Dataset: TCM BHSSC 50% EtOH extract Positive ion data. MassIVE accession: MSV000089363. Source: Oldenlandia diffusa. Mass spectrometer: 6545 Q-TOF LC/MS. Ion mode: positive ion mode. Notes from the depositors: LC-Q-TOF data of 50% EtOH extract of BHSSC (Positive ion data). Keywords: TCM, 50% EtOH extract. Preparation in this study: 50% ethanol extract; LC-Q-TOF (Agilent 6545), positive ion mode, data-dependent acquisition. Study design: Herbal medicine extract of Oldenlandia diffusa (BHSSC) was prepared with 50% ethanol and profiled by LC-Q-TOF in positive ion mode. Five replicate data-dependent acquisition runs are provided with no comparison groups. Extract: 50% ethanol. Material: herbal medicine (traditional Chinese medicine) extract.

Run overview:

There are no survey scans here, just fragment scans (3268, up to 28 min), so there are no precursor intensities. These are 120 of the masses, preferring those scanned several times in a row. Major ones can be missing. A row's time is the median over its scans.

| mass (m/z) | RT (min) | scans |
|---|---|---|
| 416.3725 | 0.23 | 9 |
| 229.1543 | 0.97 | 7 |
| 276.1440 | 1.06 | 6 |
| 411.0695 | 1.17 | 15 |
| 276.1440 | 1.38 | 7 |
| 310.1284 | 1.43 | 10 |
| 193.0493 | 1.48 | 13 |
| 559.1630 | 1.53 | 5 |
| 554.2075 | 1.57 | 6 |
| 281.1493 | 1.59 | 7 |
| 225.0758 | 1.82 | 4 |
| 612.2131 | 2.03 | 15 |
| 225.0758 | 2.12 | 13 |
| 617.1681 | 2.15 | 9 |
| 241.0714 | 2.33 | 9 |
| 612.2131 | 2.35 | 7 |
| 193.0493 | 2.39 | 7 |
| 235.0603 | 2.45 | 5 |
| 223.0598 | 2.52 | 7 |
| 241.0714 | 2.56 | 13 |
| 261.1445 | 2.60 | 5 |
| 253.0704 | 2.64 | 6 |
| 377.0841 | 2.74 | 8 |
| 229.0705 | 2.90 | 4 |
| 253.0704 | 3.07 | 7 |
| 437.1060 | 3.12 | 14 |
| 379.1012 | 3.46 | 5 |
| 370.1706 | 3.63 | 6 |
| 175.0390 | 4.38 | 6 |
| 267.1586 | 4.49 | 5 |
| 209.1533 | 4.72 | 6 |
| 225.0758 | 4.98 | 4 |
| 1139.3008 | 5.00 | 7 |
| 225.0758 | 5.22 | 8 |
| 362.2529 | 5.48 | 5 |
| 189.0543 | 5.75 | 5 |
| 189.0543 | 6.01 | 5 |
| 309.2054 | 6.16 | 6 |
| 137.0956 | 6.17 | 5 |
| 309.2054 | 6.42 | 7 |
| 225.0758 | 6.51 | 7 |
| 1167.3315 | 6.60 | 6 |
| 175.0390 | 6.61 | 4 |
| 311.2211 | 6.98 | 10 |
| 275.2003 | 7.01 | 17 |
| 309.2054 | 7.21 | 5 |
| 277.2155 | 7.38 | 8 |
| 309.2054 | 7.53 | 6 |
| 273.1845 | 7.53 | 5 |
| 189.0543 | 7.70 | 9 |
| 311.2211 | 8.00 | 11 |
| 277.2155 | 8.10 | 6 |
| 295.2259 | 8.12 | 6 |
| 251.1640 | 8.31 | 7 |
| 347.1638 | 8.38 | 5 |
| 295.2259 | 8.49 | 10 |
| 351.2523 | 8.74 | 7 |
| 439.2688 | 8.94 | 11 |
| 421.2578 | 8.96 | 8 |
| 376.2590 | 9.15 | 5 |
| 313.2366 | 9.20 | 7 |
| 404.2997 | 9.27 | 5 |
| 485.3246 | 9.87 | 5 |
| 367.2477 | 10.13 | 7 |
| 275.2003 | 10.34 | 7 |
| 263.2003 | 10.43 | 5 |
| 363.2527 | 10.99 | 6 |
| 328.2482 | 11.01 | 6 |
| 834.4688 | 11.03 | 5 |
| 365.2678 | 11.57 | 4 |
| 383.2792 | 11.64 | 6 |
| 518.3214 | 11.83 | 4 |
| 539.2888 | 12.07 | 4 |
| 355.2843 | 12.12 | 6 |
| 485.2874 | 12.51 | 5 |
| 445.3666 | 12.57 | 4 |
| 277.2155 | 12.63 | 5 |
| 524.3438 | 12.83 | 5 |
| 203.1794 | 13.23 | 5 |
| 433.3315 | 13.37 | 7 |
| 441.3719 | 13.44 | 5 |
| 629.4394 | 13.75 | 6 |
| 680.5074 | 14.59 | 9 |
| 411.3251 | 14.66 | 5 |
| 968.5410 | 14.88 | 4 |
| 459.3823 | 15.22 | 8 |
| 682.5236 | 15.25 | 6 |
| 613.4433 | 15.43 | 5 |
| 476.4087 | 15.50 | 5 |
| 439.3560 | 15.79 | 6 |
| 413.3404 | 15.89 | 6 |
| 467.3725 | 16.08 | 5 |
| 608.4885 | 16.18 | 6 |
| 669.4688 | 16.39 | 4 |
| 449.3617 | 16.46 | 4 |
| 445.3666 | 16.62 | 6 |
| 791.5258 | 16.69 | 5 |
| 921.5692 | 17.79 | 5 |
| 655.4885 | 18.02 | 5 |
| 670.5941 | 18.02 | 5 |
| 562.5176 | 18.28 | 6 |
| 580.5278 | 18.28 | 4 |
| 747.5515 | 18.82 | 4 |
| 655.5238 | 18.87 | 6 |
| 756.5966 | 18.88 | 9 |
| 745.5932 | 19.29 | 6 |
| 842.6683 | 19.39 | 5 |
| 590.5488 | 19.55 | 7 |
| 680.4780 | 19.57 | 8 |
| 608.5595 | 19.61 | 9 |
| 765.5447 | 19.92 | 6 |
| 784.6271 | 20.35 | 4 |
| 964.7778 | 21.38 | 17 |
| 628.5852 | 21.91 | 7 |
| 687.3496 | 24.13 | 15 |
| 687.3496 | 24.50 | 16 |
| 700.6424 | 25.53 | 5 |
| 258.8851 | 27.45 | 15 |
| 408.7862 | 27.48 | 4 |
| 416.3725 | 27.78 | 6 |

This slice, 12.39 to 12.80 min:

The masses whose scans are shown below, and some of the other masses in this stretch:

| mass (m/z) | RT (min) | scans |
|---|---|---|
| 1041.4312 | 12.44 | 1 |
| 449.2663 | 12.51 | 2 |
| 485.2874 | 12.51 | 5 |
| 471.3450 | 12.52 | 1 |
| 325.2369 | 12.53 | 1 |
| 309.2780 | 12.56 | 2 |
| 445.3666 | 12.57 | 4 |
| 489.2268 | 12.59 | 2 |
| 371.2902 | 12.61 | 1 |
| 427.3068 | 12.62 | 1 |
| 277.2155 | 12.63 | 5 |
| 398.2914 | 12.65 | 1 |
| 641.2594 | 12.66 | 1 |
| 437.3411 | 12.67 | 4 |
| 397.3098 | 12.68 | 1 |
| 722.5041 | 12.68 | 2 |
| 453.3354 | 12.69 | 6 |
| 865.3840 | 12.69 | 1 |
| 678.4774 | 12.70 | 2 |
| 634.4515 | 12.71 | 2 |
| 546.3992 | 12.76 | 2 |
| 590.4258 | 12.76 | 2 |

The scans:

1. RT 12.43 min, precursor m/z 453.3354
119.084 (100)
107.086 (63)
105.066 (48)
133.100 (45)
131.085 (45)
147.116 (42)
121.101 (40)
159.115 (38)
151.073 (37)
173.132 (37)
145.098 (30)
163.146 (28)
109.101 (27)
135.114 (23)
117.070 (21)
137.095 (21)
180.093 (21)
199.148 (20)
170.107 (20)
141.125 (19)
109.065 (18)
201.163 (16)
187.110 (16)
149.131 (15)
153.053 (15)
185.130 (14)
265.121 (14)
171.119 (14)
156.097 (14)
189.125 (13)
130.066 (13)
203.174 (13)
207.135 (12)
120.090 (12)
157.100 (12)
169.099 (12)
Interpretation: Composition C30H45O3+; not identified further. Confidence 1.00.
Annotated peaks: 107.086 = C8H11+; 109.065 = C7H9O+; 109.101 = C8H13+; 119.084 = C9H11+; 131.085 = C10H11+; 137.095 = C9H13O+; 147.116 = C11H15+; 149.131 = C11H17+; 153.053 = C8H9O3+; 157.100 = C12H13+; 159.115 = C12H15+; 173.132 = C13H17+; 199.148 = C15H19+; 201.163 = C15H21+

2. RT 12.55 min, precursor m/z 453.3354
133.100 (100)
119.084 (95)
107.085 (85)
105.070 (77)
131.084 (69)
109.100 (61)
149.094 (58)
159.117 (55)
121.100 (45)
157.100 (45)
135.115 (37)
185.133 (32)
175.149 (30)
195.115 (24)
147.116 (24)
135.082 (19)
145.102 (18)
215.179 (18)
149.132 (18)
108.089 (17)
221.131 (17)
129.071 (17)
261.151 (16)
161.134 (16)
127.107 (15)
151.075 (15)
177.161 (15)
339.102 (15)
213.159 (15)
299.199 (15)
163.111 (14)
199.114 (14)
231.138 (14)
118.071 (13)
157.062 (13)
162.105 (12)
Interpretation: Composition C30H45O3+; not identified further. Confidence 1.00.
Annotated peaks: 105.070 = C8H9+; 107.085 = C8H11+; 109.100 = C8H13+; 119.084 = C9H11+; 131.084 = C10H11+; 147.116 = C11H15+; 149.132 = C11H17+; 151.075 = C9H11O2+; 157.100 = C12H13+; 159.117 = C12H15+; 163.111 = C11H15O+; 215.179 = C16H23+; 221.131 = C17H17+; 299.199 = C20H27O2+

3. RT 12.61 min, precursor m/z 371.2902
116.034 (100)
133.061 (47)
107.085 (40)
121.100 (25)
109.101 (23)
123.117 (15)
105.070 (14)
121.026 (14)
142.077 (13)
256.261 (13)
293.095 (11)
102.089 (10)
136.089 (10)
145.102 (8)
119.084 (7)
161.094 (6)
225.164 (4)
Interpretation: Small ions: 116.034 C4H6NO3+, 107.085 C8H11+.

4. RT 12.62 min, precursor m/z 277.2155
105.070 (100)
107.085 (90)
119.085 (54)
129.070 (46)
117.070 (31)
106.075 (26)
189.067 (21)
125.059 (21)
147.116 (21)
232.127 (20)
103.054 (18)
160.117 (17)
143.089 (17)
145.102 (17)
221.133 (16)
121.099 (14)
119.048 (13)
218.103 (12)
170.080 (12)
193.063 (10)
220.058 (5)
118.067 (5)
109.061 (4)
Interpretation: Composition C18H29O2+; not identified further. Confidence 1.00. Likely class: Prenol lipids.
Annotated peaks: 103.054 = C8H7+; 105.070 = C8H9+; 107.085 = C8H11+; 119.048 = C8H7O+; 119.085 = C9H11+; 125.059 = C7H9O2+; 129.070 = C10H9+; 147.116 = C11H15+

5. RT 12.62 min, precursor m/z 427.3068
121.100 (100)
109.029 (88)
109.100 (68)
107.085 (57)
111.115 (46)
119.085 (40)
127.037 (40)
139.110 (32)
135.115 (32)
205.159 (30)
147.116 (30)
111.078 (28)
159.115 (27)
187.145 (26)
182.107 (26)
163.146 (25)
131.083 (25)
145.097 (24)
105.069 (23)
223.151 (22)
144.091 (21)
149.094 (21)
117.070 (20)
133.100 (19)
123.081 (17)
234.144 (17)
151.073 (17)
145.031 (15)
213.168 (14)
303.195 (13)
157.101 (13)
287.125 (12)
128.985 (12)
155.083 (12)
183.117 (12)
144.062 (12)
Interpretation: Small ions: 159.115 C12H15+, 157.101 C12H13+, 147.116 C11H15+, 119.085 C9H11+, 107.085 C8H11+.

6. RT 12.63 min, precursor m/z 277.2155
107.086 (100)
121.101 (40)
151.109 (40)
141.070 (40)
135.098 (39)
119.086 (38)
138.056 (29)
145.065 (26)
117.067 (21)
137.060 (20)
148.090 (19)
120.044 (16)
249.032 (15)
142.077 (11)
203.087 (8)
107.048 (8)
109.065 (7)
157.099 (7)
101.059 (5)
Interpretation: Tentative composition C18H29O2+. Confidence 0.71.
Annotated peaks: 101.059 = C5H9O2+; 107.048 = C7H7O+; 107.086 = C8H11+; 109.065 = C7H9O+; 119.086 = C9H11+; 141.070 = C11H9+; 142.077 = C11H10+•; 145.065 = C10H9O+

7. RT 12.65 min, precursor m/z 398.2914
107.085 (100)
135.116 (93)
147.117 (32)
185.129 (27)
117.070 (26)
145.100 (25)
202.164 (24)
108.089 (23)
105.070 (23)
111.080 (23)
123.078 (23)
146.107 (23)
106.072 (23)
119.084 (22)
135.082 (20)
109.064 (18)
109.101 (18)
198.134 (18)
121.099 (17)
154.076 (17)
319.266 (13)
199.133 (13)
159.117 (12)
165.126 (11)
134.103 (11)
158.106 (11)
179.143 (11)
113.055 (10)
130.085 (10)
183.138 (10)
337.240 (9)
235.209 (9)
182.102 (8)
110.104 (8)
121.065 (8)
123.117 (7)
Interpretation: Small ions: 145.100 C11H13+, 130.085 C6H12NO2+, 111.080 C7H11O+, 109.101 C8H13+, 109.064 C7H9O+, 107.085 C8H11+, 105.070 C8H9+.

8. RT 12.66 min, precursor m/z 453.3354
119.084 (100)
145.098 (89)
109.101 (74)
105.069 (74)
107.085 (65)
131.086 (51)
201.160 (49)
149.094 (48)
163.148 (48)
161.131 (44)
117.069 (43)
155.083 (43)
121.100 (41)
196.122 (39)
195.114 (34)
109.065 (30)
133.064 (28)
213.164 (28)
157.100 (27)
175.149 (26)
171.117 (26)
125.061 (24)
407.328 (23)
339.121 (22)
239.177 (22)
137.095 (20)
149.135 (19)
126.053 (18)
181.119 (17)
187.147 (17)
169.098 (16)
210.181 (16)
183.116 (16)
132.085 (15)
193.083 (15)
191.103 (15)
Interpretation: Composition C30H45O3+; not identified further. Confidence 1.00.
Annotated peaks: 105.069 = C8H9+; 107.085 = C8H11+; 109.065 = C7H9O+; 109.101 = C8H13+; 117.069 = C9H9+; 119.084 = C9H11+; 131.086 = C10H11+; 133.064 = C9H9O+; 137.095 = C9H13O+; 157.100 = C12H13+; 161.131 = C12H17+; 163.148 = C12H19+; 183.116 = C14H15+; 187.147 = C14H19+; 213.164 = C16H21+; 407.328 = C29H43O+ (loss of CH2O2)

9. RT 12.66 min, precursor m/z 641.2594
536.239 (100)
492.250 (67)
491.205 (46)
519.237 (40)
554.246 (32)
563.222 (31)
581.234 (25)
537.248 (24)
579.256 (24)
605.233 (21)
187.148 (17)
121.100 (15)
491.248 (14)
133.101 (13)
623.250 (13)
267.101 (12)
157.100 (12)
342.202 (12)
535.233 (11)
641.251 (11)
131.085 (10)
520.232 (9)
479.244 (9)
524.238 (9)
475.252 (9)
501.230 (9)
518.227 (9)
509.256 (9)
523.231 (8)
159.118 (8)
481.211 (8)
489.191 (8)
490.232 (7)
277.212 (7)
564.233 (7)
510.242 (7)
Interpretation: Likely formula C35H36N4O8 ([M+H]+, ion C35H37N4O8+). Confidence 0.70. Likely class: Tetrapyrroles and derivatives.
Annotated peaks: 131.085 = C10H11+; 157.100 = C12H13+; 187.148 = C14H19+; 267.101 = C17H15O3+; 481.211 = C30H29N2O4+; 490.232 = C28H32N3O5+; 520.232 = C30H34NO7+; 563.222 = C30H33N3O8+•; 564.233 = C30H34N3O8+ (loss of C5H3N); 579.256 = C34H35N4O5+ (loss of CH2O3); 581.234 = C33H33N4O6+ (loss of C2H4O2); 641.251 = C35H37N4O8+ precursor

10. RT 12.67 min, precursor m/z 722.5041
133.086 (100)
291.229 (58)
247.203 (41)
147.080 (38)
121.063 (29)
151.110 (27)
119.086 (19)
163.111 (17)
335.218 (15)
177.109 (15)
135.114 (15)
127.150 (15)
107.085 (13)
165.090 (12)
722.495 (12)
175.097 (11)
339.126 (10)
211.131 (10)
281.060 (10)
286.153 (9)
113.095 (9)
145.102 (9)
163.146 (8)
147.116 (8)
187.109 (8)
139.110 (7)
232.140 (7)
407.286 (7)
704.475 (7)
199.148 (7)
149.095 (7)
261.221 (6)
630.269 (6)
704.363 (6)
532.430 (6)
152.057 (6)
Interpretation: Likely formula C37H68O12 ([M+NH4]+, ion C37H72NO12+). Confidence 0.77.
Chance of each structure for C37H68O12 [M+NH4]+: CCCCCCCCCc1ccc(OCCOCCOCCOCCOCCOCCOCCOCCOCCOCCOCCO)cc1 (45%); something else (55%)
Annotated peaks: 107.085 = C8H11+; 113.095 = C7H13O+; 119.086 = C9H11+; 121.063 = C8H9O+; 147.080 = C10H11O+; 147.116 = C11H15+; 149.095 = C10H13O+; 151.110 = C10H15O+; 163.111 = C11H15O+; 165.090 = C10H13O2+; 199.148 = C15H19+; 211.131 = C12H19O3+; 339.126 = C13H23O10+; 722.495 = C37H72NO12+ precursor

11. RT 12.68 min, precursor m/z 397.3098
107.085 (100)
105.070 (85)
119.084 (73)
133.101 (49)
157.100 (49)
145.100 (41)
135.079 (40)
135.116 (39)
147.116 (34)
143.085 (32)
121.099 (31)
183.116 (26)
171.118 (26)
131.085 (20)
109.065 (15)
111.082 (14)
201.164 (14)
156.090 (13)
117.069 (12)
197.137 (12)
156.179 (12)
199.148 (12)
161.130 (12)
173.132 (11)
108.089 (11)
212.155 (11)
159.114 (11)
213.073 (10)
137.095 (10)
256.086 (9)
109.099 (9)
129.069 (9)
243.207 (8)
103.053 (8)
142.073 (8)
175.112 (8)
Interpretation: Composition C27H41O2+; not identified further. Confidence 0.98.
Annotated peaks: 103.053 = C8H7+; 105.070 = C8H9+; 107.085 = C8H11+; 109.065 = C7H9O+; 117.069 = C9H9+; 119.084 = C9H11+; 129.069 = C10H9+; 131.085 = C10H11+; 135.079 = C9H11O+; 135.116 = C10H15+; 137.095 = C9H13O+; 143.085 = C11H11+; 145.100 = C11H13+; 147.116 = C11H15+; 157.100 = C12H13+; 173.132 = C13H17+; 183.116 = C14H15+; 199.148 = C15H19+; 201.164 = C15H21+; 212.155 = C16H20+•

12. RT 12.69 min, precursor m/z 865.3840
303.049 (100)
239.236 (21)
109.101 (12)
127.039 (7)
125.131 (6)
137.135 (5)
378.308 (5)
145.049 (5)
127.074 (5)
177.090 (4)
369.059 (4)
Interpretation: Tentative composition C43H61O18+. Confidence 0.74.
Annotated peaks: 109.101 = C8H13+; 127.039 = C6H7O3+; 127.074 = C7H11O2+; 145.049 = C6H9O4+; 177.090 = C11H13O2+; 239.236 = C16H31O+; 303.049 = C15H11O7+; 369.059 = C19H13O8+

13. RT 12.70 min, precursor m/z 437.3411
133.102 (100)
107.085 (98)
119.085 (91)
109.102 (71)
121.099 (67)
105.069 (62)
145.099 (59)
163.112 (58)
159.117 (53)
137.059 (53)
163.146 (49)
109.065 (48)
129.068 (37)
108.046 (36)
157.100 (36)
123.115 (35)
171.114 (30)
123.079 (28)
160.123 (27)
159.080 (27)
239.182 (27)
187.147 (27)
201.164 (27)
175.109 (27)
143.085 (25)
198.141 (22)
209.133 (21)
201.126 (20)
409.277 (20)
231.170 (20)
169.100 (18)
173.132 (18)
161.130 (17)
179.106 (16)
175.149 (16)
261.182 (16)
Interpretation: Composition C30H45O2+; not identified further.

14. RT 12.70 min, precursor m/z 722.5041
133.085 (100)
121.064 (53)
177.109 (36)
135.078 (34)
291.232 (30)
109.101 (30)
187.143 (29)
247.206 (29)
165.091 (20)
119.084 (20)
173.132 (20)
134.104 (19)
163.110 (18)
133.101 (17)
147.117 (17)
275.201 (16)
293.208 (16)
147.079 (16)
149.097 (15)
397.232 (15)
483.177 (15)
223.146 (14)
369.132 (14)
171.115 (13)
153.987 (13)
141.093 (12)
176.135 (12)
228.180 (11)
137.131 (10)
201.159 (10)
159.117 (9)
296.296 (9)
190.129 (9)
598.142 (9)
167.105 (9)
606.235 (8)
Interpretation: Tentative composition C37H72NO12+. This scan alone may not settle the call.

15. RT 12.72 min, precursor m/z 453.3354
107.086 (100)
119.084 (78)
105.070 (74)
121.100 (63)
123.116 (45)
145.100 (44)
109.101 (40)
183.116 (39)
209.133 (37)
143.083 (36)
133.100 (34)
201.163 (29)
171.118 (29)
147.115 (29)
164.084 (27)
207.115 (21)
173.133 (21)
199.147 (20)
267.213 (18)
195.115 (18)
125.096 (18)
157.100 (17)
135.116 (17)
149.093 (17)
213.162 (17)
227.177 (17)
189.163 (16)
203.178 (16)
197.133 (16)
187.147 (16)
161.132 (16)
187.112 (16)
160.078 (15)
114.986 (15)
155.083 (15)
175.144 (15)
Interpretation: Composition C30H45O3+; not identified further. Confidence 1.00.
Annotated peaks: 105.070 = C8H9+; 107.086 = C8H11+; 109.101 = C8H13+; 119.084 = C9H11+; 123.116 = C9H15+; 125.096 = C8H13O+; 135.116 = C10H15+; 145.100 = C11H13+; 157.100 = C12H13+; 161.132 = C12H17+; 173.133 = C13H17+; 183.116 = C14H15+; 187.147 = C14H19+; 189.163 = C14H21+; 199.147 = C15H19+; 201.163 = C15H21+; 203.178 = C15H23+; 207.115 = C16H15+; 213.162 = C16H21+

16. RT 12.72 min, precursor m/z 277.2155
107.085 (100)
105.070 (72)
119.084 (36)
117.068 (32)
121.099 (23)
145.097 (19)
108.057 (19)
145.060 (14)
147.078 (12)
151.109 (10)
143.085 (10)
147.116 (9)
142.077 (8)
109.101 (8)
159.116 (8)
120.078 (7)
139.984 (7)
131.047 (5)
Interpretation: Composition C18H29O2+; not identified further. This scan alone may not settle the call. Confidence 0.95.
Annotated peaks: 105.070 = C8H9+; 107.085 = C8H11+; 108.057 = C7H8O+•; 109.101 = C8H13+; 119.084 = C9H11+; 143.085 = C11H11+; 147.116 = C11H15+; 159.116 = C12H15+

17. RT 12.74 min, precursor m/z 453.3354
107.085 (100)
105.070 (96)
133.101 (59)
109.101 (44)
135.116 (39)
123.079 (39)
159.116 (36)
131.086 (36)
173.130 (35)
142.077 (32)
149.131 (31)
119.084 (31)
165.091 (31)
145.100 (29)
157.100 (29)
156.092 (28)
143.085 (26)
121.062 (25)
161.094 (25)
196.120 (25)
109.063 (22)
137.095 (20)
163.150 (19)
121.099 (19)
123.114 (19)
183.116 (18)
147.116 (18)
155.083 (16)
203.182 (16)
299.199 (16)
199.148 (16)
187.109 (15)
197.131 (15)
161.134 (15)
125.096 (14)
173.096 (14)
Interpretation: Composition C30H45O3+; not identified further. Confidence 0.99.
Annotated peaks: 105.070 = C8H9+; 107.085 = C8H11+; 109.101 = C8H13+; 119.084 = C9H11+; 123.079 = C8H11O+; 125.096 = C8H13O+; 135.116 = C10H15+; 137.095 = C9H13O+; 142.077 = C11H10+•; 143.085 = C11H11+; 145.100 = C11H13+; 147.116 = C11H15+; 149.131 = C11H17+; 156.092 = C12H12+•; 157.100 = C12H13+; 159.116 = C12H15+; 161.094 = C11H13O+; 165.091 = C10H13O2+; 183.116 = C14H15+; 197.131 = C15H17+; 199.148 = C15H19+; 299.199 = C20H27O2+

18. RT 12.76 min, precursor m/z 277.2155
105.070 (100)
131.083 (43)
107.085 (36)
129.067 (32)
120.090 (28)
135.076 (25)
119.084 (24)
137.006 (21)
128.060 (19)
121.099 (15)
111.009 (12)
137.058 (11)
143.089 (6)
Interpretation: Composition C18H29O2+; not identified further. Some main peaks are unassigned, so the spectrum may be mixed.

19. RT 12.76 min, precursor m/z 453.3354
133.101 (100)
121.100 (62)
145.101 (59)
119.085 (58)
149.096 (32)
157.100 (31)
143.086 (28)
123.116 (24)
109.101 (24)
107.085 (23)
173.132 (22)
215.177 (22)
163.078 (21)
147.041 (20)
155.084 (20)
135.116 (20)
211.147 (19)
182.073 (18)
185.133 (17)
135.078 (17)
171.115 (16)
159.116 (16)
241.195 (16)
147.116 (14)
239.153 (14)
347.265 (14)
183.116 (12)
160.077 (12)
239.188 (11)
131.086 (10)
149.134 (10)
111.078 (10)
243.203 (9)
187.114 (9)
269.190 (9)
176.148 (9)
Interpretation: Composition C30H45O3+; not identified further. Confidence 0.99.
Annotated peaks: 107.085 = C8H11+; 109.101 = C8H13+; 119.085 = C9H11+; 123.116 = C9H15+; 131.086 = C10H11+; 135.116 = C10H15+; 143.086 = C11H11+; 145.101 = C11H13+; 147.116 = C11H15+; 149.096 = C10H13O+; 157.100 = C12H13+; 159.116 = C12H15+; 173.132 = C13H17+; 183.116 = C14H15+; 185.133 = C14H17+; 211.147 = C16H19+; 241.195 = C18H25+; 269.190 = C19H25O+

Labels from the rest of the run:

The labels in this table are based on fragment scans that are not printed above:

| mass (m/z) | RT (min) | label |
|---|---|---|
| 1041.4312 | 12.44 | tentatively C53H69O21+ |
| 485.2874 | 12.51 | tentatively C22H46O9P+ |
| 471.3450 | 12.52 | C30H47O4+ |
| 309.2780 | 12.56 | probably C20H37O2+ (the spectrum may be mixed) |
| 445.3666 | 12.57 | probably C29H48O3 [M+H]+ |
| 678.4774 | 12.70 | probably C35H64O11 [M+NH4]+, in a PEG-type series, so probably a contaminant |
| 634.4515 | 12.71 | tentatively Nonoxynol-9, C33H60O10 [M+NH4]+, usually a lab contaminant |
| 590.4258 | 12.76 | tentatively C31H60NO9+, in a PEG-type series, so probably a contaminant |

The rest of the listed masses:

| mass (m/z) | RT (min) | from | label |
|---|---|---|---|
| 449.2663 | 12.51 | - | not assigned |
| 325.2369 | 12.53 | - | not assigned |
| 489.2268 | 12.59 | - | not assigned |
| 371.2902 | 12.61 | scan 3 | not assigned |
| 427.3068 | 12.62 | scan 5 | not assigned |
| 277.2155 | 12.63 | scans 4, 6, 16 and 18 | C18H29O2+ |
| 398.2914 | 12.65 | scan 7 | not assigned |
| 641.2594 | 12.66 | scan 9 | probably C35H36N4O8 [M+H]+ |
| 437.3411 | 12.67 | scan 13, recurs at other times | probably C30H45O2+ (perhaps background, or a peak's tail) |
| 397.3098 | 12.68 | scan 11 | C27H41O2+ |
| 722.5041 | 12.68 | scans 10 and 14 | probably C37H68O12 [M+NH4]+, in a PEG-type series, so probably a contaminant |
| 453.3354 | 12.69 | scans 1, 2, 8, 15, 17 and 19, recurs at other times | C30H45O3+ (perhaps background, or a peak's tail) |
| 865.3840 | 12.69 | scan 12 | tentatively C43H61O18+ |
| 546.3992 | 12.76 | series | likely a PEG-type polymer or detergent, in a series 44.026 Da apart in neutral mass |